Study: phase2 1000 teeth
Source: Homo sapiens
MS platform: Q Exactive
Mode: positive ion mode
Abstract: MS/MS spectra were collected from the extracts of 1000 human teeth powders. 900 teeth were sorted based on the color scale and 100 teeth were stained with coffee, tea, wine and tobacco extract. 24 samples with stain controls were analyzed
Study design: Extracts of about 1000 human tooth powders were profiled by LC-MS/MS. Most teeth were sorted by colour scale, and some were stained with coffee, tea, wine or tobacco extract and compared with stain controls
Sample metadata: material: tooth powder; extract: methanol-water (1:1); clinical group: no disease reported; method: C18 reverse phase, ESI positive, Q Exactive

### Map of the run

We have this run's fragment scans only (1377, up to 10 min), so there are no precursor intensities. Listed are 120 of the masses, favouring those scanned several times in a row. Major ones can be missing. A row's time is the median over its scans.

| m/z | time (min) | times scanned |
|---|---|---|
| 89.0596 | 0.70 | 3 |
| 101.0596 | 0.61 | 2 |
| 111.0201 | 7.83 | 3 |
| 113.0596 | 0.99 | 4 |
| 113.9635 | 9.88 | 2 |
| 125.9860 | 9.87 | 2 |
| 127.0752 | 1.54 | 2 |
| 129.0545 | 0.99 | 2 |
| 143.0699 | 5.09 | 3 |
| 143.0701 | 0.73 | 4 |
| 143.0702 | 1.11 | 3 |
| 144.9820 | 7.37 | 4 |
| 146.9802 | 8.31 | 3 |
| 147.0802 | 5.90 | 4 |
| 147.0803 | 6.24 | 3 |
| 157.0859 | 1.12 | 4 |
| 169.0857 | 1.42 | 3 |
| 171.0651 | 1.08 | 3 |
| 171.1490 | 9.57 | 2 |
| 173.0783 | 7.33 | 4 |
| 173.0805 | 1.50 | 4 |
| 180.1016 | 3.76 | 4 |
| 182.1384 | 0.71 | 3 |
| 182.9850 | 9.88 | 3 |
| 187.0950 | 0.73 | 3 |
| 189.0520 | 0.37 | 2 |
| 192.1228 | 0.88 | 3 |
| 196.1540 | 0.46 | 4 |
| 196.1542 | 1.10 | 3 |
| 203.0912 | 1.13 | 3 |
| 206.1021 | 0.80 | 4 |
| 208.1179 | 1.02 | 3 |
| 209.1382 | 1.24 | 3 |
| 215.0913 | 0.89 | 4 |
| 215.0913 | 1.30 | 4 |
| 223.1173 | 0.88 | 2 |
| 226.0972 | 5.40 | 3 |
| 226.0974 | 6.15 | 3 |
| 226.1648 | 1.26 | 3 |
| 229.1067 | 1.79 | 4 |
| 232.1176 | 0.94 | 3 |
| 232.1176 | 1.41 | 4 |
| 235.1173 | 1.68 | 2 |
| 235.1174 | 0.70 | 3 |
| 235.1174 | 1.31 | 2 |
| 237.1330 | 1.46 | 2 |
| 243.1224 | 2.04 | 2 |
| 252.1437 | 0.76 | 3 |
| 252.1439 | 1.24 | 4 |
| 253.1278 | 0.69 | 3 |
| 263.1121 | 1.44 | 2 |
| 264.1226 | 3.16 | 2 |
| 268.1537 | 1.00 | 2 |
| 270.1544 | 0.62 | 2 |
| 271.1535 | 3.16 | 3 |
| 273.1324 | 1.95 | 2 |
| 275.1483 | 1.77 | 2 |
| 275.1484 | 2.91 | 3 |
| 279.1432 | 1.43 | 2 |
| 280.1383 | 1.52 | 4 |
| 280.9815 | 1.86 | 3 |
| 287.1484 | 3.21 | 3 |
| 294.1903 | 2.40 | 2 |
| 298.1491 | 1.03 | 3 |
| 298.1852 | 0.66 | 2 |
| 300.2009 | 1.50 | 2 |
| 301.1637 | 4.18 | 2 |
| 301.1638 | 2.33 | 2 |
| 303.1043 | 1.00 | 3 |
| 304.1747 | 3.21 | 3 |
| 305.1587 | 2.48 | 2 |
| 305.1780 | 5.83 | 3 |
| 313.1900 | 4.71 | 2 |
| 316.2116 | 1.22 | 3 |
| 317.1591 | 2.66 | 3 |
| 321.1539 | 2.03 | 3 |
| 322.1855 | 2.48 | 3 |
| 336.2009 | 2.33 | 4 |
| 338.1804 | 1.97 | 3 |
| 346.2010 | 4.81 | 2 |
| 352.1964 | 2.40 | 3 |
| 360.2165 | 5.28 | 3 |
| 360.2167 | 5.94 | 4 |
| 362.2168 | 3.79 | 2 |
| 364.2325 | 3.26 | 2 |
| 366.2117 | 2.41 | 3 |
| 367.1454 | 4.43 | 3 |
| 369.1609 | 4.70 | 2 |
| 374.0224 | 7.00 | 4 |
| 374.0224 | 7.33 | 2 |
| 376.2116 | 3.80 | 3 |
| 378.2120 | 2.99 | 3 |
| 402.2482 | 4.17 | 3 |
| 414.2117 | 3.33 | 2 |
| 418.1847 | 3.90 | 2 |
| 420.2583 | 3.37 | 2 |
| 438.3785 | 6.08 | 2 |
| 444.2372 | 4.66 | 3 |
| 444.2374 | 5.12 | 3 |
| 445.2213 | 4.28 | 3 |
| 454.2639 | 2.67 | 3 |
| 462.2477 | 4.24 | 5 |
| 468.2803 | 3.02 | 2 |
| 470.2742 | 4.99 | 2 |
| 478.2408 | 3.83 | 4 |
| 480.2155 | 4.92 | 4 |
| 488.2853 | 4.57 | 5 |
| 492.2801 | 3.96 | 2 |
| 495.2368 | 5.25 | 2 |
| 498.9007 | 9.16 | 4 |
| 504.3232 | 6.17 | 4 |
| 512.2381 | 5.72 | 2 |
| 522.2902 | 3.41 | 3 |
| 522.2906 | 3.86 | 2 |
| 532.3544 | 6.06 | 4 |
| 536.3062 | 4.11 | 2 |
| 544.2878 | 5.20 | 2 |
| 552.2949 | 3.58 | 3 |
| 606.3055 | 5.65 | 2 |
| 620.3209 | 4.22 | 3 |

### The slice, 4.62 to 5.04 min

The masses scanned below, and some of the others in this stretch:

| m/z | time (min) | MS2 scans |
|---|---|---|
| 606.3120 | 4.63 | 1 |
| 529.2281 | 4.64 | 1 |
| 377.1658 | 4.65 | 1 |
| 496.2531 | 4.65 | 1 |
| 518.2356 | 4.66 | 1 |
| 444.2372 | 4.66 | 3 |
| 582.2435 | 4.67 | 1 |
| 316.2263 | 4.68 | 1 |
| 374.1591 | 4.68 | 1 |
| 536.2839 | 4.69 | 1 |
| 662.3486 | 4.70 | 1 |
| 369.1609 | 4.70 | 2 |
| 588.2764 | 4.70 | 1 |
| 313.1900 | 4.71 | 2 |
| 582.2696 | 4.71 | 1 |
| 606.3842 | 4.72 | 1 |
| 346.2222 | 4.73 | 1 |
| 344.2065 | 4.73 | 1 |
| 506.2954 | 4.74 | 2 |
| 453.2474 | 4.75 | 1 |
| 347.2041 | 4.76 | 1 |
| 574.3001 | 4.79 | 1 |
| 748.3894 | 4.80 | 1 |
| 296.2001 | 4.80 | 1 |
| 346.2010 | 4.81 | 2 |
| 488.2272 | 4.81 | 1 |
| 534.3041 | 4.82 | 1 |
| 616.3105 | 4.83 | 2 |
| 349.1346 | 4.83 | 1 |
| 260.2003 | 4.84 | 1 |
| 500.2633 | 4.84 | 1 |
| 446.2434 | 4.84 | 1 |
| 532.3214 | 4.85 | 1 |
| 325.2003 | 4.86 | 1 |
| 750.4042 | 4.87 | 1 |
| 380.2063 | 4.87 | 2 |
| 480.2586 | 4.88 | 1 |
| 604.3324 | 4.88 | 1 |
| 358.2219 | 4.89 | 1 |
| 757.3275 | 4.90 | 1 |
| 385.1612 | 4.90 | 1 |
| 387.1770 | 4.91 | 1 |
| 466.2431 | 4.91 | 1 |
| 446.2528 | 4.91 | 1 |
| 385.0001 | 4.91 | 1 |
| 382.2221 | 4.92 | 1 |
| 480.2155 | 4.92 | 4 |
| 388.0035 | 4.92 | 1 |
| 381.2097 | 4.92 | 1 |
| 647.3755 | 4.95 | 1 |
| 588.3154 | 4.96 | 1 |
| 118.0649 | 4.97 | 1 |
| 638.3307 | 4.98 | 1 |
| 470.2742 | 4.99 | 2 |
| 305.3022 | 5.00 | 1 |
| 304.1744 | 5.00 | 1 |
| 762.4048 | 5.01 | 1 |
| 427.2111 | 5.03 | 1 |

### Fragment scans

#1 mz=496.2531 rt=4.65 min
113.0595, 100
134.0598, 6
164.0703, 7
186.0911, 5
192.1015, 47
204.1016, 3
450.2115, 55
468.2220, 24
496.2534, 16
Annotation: Tentative composition C25H38NO9+. Estimated probability 0.51.
Peak formulas, by exact mass: 496.2534 = precursor; 468.2220 = C23H34NO9+ (loss of C2H4); 450.2115 = C23H32NO8+ (loss of C2H6O); 192.1015 = C11H14NO2+; 186.0911 = C12H12NO+; 164.0703 = C9H10NO2+; 134.0598 = C8H8NO+; 113.0595 = C6H9O2+

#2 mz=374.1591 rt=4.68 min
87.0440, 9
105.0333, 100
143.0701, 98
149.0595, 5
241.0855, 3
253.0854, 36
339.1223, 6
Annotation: Ion formula C20H24NO6+; adduct and structure open. Estimated probability 0.99.
Peak formulas, by exact mass: 339.1223 = C20H19O5+ (loss of H2O + NH3); 253.0854 = C16H13O3+; 149.0595 = C9H9O2+; 143.0701 = C7H11O3+; 105.0333 = C7H5O+; 87.0440 = C4H7O2+

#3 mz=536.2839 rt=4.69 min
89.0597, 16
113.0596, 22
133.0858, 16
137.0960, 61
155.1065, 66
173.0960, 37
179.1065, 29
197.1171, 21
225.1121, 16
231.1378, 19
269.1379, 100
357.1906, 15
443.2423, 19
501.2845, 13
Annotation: Tentative composition C28H42NO9+. Another ion of the same compound would help confirm this. Estimated probability 0.76.
Peak formulas, by exact mass: 443.2423 = C26H35O6+ (loss of C2H7NO3); 357.1906 = C18H29O7+; 269.1379 = C14H21O5+; 231.1378 = C15H19O2+; 225.1121 = C12H17O4+; 197.1171 = C11H17O3+; 179.1065 = C11H15O2+; 173.0960 = C12H13O+; 155.1065 = C9H15O2+; 137.0960 = C9H13O+; 133.0858 = C6H13O3+; 113.0596 = C6H9O2+; 89.0597 = C4H9O2+

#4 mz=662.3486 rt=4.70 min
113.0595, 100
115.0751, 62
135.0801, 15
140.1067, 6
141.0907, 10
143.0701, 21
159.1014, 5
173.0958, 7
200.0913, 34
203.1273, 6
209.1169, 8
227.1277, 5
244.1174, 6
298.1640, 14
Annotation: By mass alone: 143.0701 C7H11O3+, 141.0907 C8H13O2+, 140.1067 C8H14NO+, 135.0801 C9H11O+, 115.0751 C6H11O2+, 113.0595 C6H9O2+. Candidate ion formulas, none certain: C30H52N3O13+, score 0.11. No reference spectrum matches.

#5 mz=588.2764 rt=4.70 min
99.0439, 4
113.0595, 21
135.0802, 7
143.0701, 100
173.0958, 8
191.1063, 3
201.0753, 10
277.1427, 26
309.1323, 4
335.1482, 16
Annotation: By mass alone: 143.0701 C7H11O3+, 135.0802 C9H11O+, 113.0595 C6H9O2+. Candidate ion formulas, none certain: C29H43NNaO10+, score 0.50. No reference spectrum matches.

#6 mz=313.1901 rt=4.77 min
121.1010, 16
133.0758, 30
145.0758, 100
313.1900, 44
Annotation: Ion formula C19H25N2O2+; adduct and structure open. Estimated probability 0.98.
Peak formulas, by exact mass: 313.1900 = precursor; 145.0758 = C9H9N2+; 133.0758 = C8H9N2+; 121.1010 = C9H13+

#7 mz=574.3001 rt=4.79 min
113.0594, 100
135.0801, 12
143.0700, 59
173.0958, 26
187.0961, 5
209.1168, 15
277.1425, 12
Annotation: Ion C31H44NO9+, likely [M+NH4]+ of C31H40O9; structure open. Estimated probability 1.00. Class: Benzene and substituted derivatives.
Chance of each structure for C31H40O9 [M+NH4]+: C=C(C)C(=O)OCC(O)COc1ccc(C(C)(C)c2ccc(OCC(O)COC(=O)CCCC(C)=O)cc2)cc1 (in silico), p=0.08; C=C(C)C(=O)OCC(O)COc1ccc(C(C)(C)c2ccc(OCC(O)COC(=O)CCCCC=O)cc2)cc1, p=0.06; something else, p=0.86
Peak formulas, by exact mass: 277.1425 = C16H21O4+; 209.1168 = C12H17O3+; 187.0961 = C9H15O4+; 173.0958 = C12H13O+; 143.0700 = C7H11O3+; 135.0801 = C9H11O+; 113.0594 = C6H9O2+

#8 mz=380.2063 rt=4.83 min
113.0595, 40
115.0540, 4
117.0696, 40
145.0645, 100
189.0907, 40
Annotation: Ion formula C20H30NO6+; adduct and structure open. Estimated probability 0.97.
Peak formulas, by exact mass: 189.0907 = C12H13O2+; 145.0645 = C10H9O+; 117.0696 = C9H9+; 113.0595 = C6H9O2+

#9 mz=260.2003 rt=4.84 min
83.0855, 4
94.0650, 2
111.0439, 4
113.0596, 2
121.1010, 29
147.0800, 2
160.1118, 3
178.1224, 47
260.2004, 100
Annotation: Ion formula C17H26NO+; adduct and structure open. Estimated probability 0.98.
Peak formulas, by exact mass: 260.2004 = precursor; 178.1224 = C11H16NO+ (loss of C6H10); 160.1118 = C11H14N+; 121.1010 = C9H13+; 94.0650 = C6H8N+; 83.0855 = C6H11+

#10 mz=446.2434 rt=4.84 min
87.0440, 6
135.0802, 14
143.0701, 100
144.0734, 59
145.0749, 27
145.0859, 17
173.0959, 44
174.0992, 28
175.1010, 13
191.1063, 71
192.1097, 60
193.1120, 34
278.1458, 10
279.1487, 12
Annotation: By mass alone: 145.0859 C7H13O3+, 143.0701 C7H11O3+, 135.0802 C9H11O+, 87.0440 C4H7O2+. Formula: undetermined. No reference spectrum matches.

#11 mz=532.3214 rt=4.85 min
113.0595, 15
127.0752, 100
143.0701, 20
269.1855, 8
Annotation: Ion C25H46N3O9+, likely [M+NH4]+ of C25H42N2O9; structure open. Another ion of the same compound would help confirm this. Estimated probability 0.85.
Peak formulas, by exact mass: 269.1855 = C14H25N2O3+; 143.0701 = C7H11O3+; 127.0752 = C7H11O2+; 113.0595 = C6H9O2+

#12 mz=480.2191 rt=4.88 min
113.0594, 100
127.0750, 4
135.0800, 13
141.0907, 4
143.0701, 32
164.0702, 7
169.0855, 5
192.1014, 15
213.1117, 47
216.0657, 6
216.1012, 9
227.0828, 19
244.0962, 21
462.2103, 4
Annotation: By mass alone: 143.0701 C7H11O3+, 135.0800 C9H11O+, 113.0594 C6H9O2+. Candidate ion formulas, none certain: C22H35NNaO9+, score 0.41. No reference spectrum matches.

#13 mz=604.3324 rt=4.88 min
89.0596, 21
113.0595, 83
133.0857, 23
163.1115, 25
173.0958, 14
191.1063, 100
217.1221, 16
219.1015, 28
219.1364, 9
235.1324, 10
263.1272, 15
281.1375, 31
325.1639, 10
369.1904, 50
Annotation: Tentative composition C29H50NO12+. Estimated probability 0.59.
Peak formulas, by exact mass: 369.1904 = C19H29O7+; 325.1639 = C17H25O6+; 281.1375 = C15H21O5+; 263.1272 = C15H19O4+; 235.1324 = C14H19O3+; 219.1015 = C13H15O3+; 217.1221 = C14H17O2+; 191.1063 = C12H15O2+; 173.0958 = C12H13O+; 163.1115 = C11H15O+; 133.0857 = C6H13O3+; 113.0595 = C6H9O2+; 89.0596 = C4H9O2+

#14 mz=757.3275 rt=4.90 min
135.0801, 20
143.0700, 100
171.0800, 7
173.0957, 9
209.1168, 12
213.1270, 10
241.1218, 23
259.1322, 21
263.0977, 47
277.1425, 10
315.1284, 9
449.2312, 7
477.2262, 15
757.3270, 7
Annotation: By mass alone: 143.0700 C7H11O3+, 135.0801 C9H11O+. Candidate ion formulas, none certain: C37H49N4O13+, score 0.10. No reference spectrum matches.

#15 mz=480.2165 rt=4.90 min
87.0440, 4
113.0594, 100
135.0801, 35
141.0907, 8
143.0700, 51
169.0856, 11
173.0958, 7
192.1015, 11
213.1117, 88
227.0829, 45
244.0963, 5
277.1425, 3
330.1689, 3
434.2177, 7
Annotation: By mass alone: 143.0700 C7H11O3+, 141.0907 C8H13O2+, 135.0801 C9H11O+, 113.0594 C6H9O2+. Formula: undetermined. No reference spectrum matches.

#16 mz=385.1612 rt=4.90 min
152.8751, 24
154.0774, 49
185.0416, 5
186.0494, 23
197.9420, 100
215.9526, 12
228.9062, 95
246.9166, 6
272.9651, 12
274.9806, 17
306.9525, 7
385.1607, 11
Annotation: Ion formula C20H26NaO6+; adduct and structure open. Another ion of the same compound would help confirm this.

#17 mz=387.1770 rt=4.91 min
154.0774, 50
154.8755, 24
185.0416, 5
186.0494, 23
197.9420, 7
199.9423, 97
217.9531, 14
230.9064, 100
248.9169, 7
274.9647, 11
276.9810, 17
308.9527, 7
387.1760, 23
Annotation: Tentative composition C20H28NaO6+. Another ion of the same compound would help confirm this.

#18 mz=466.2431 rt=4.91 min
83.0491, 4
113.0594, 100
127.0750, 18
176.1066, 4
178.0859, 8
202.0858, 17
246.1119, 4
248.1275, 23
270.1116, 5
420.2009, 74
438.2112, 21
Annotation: Tentative composition C24H36NO8+. Estimated probability 0.82.
Peak formulas, by exact mass: 438.2112 = C22H32NO8+ (loss of C2H4); 420.2009 = C22H30NO7+ (loss of C2H6O); 248.1275 = C14H18NO3+; 246.1119 = C14H16NO3+; 202.0858 = C12H12NO2+; 178.0859 = C10H12NO2+; 176.1066 = C11H14NO+; 127.0750 = C7H11O2+; 113.0594 = C6H9O2+; 83.0491 = C5H7O+

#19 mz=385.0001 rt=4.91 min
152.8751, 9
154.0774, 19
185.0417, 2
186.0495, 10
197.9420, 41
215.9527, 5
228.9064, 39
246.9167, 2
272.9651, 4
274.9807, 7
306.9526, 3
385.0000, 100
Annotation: Likely inorganic or metal-containing ion. Estimated probability 0.80.

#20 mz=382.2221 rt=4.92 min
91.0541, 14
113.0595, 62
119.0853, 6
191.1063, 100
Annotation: Tentative composition C20H32NO6+. Estimated probability 0.72.
Peak formulas, by exact mass: 191.1063 = C12H15O2+; 119.0853 = C9H11+; 113.0595 = C6H9O2+; 91.0541 = C7H7+

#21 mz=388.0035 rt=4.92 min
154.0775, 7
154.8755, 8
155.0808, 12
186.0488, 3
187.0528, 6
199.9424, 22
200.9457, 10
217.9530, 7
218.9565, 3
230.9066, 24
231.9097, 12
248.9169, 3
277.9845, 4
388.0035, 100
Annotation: Likely inorganic or metal-containing ion. Estimated probability 0.80.

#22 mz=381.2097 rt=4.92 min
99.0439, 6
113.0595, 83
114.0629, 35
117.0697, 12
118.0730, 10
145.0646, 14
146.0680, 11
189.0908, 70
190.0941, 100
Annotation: Ion C20H30NO6+, likely [M+NH4]+ of C20H26O6; structure open. The selected precursor is its M+1 isotope peak. Estimated probability 0.88.

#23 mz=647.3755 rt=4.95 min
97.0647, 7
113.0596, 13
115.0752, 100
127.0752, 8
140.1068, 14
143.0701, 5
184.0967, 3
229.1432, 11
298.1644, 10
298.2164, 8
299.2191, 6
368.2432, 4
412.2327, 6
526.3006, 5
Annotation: By mass alone: 143.0701 C7H11O3+, 140.1068 C8H14NO+, 127.0752 C7H11O2+, 115.0752 C6H11O2+, 113.0596 C6H9O2+, 97.0647 C6H9O+. Formula: undetermined. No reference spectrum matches.

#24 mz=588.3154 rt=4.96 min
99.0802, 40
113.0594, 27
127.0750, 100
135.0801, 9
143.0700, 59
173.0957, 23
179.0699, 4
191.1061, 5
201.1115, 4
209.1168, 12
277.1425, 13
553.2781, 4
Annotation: Ion C32H46NO9+, likely [M+NH4]+ of C32H42O9; structure open. Estimated probability 0.99. Class: Benzene and substituted derivatives.
Peak formulas, by exact mass: 553.2781 = C32H41O8+ (loss of H2O + NH3); 277.1425 = C16H21O4+; 209.1168 = C12H17O3+; 191.1061 = C12H15O2+; 179.0699 = C10H11O3+; 173.0957 = C12H13O+; 143.0700 = C7H11O3+; 135.0801 = C9H11O+; 127.0750 = C7H11O2+; 113.0594 = C6H9O2+; 99.0802 = C6H11O+

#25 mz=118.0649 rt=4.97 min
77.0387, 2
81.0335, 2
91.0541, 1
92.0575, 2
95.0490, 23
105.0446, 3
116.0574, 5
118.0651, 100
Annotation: Tentative composition C8H8N+.

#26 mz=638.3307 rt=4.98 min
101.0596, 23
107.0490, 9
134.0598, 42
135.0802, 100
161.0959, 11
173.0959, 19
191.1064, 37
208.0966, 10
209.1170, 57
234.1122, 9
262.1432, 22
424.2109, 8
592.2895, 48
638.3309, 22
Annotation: Precursor loses C2H6O to 592.2895. By mass alone: 135.0802 C9H11O+, 107.0490 C7H7O+, 101.0596 C5H9O2+. Candidate ion formulas, none certain: C36H48NO9+, score 0.47. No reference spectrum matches.

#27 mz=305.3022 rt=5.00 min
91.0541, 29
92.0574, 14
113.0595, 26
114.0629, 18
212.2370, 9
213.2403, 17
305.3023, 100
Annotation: Ion formula C21H38N+; adduct and structure open. The selected precursor is its M+1 isotope peak.

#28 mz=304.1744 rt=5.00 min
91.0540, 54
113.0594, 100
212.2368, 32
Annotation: [M+NH4]+ of C14H22O6; best candidate, uncertain: C=C(C)C(=O)OCCOCCOCCOC(=O)C(=C)C. A better scan would help confirm this. Estimated probability 0.67.
Chance of each structure for C14H22O6 [M+NH4]+: C=C(C)C(=O)OCCOCCOCCOC(=O)C(=C)C, p=0.67; something else, p=0.33
Peak formulas, by exact mass: 113.0594 = C6H9O2+; 91.0540 = C7H7+

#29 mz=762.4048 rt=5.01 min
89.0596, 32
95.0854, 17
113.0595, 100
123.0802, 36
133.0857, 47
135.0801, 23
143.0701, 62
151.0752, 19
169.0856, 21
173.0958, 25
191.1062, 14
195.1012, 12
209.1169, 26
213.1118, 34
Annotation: By mass alone: 143.0701 C7H11O3+, 135.0801 C9H11O+, 133.0857 C6H13O3+, 123.0802 C8H11O+, 113.0595 C6H9O2+, 95.0854 C7H11+, 89.0596 C4H9O2+. Often a marker: 133.0857 (polyethylene glycol unit), 89.0596 (polyethylene glycol unit); isomers are possible. Formula: undetermined. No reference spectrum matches.

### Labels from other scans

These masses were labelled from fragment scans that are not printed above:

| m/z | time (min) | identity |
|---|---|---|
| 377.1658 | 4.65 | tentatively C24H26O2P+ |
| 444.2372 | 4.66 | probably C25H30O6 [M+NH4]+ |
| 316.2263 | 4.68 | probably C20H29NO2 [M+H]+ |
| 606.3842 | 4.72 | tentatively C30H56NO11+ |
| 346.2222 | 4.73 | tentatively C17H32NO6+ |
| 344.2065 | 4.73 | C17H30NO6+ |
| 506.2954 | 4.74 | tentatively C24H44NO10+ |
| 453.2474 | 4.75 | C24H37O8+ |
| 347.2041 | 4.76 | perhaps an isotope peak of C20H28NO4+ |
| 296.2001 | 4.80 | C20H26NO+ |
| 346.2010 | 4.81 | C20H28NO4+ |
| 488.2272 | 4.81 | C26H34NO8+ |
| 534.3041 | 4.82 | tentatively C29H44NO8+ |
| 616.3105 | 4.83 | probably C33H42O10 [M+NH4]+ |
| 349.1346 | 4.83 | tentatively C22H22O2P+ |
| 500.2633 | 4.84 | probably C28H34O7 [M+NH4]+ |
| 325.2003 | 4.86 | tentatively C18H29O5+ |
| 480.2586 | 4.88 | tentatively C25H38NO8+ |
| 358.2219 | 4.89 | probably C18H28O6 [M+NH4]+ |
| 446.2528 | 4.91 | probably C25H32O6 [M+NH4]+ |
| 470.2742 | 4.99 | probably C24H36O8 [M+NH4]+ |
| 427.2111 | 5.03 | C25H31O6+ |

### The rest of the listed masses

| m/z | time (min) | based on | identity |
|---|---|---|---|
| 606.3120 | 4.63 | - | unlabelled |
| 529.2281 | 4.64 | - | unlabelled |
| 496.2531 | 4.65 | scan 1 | tentatively C25H38NO9+ |
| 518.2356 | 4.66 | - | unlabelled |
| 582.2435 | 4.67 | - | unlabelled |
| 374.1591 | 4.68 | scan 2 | C20H24NO6+ |
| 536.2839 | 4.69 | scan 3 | tentatively C28H42NO9+ |
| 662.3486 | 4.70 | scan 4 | unlabelled |
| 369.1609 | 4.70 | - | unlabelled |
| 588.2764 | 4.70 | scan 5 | unlabelled |
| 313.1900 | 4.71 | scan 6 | C19H25N2O2+ |
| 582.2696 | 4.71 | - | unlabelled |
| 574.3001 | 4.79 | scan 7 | probably C31H40O9 [M+NH4]+ |
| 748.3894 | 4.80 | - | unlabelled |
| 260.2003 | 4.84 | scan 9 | C17H26NO+ |
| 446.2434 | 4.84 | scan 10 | unlabelled |
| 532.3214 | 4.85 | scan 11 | probably C25H42N2O9 [M+NH4]+ |
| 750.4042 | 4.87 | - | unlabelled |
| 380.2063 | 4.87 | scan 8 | C20H30NO6+ |
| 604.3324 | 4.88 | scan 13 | tentatively C29H50NO12+ |
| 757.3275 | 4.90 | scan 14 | unlabelled |
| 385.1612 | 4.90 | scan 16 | probably C20H26NaO6+ |
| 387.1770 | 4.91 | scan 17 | tentatively C20H28NaO6+ |
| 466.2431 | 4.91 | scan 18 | tentatively C24H36NO8+ |
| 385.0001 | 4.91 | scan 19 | probably an inorganic or metal-containing ion |
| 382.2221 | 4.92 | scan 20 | tentatively C20H32NO6+ |
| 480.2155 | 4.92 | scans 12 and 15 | unlabelled |
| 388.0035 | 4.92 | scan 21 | probably an inorganic or metal-containing ion |
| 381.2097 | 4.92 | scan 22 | perhaps an isotope peak of C20H30NO6+ |
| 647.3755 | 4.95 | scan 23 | unlabelled |
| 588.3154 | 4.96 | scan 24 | probably C32H42O9 [M+NH4]+ |
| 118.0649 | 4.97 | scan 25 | tentatively C8H8N+ |
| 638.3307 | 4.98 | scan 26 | unlabelled |
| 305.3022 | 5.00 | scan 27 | perhaps an isotope peak of C21H38N+ |
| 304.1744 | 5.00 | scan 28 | tentatively C=C(C)C(=O)OCCOCCOCCOC(=O)C(=C)C, C14H22O6 [M+NH4]+, usually a lab contaminant |
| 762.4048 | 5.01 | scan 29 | unlabelled |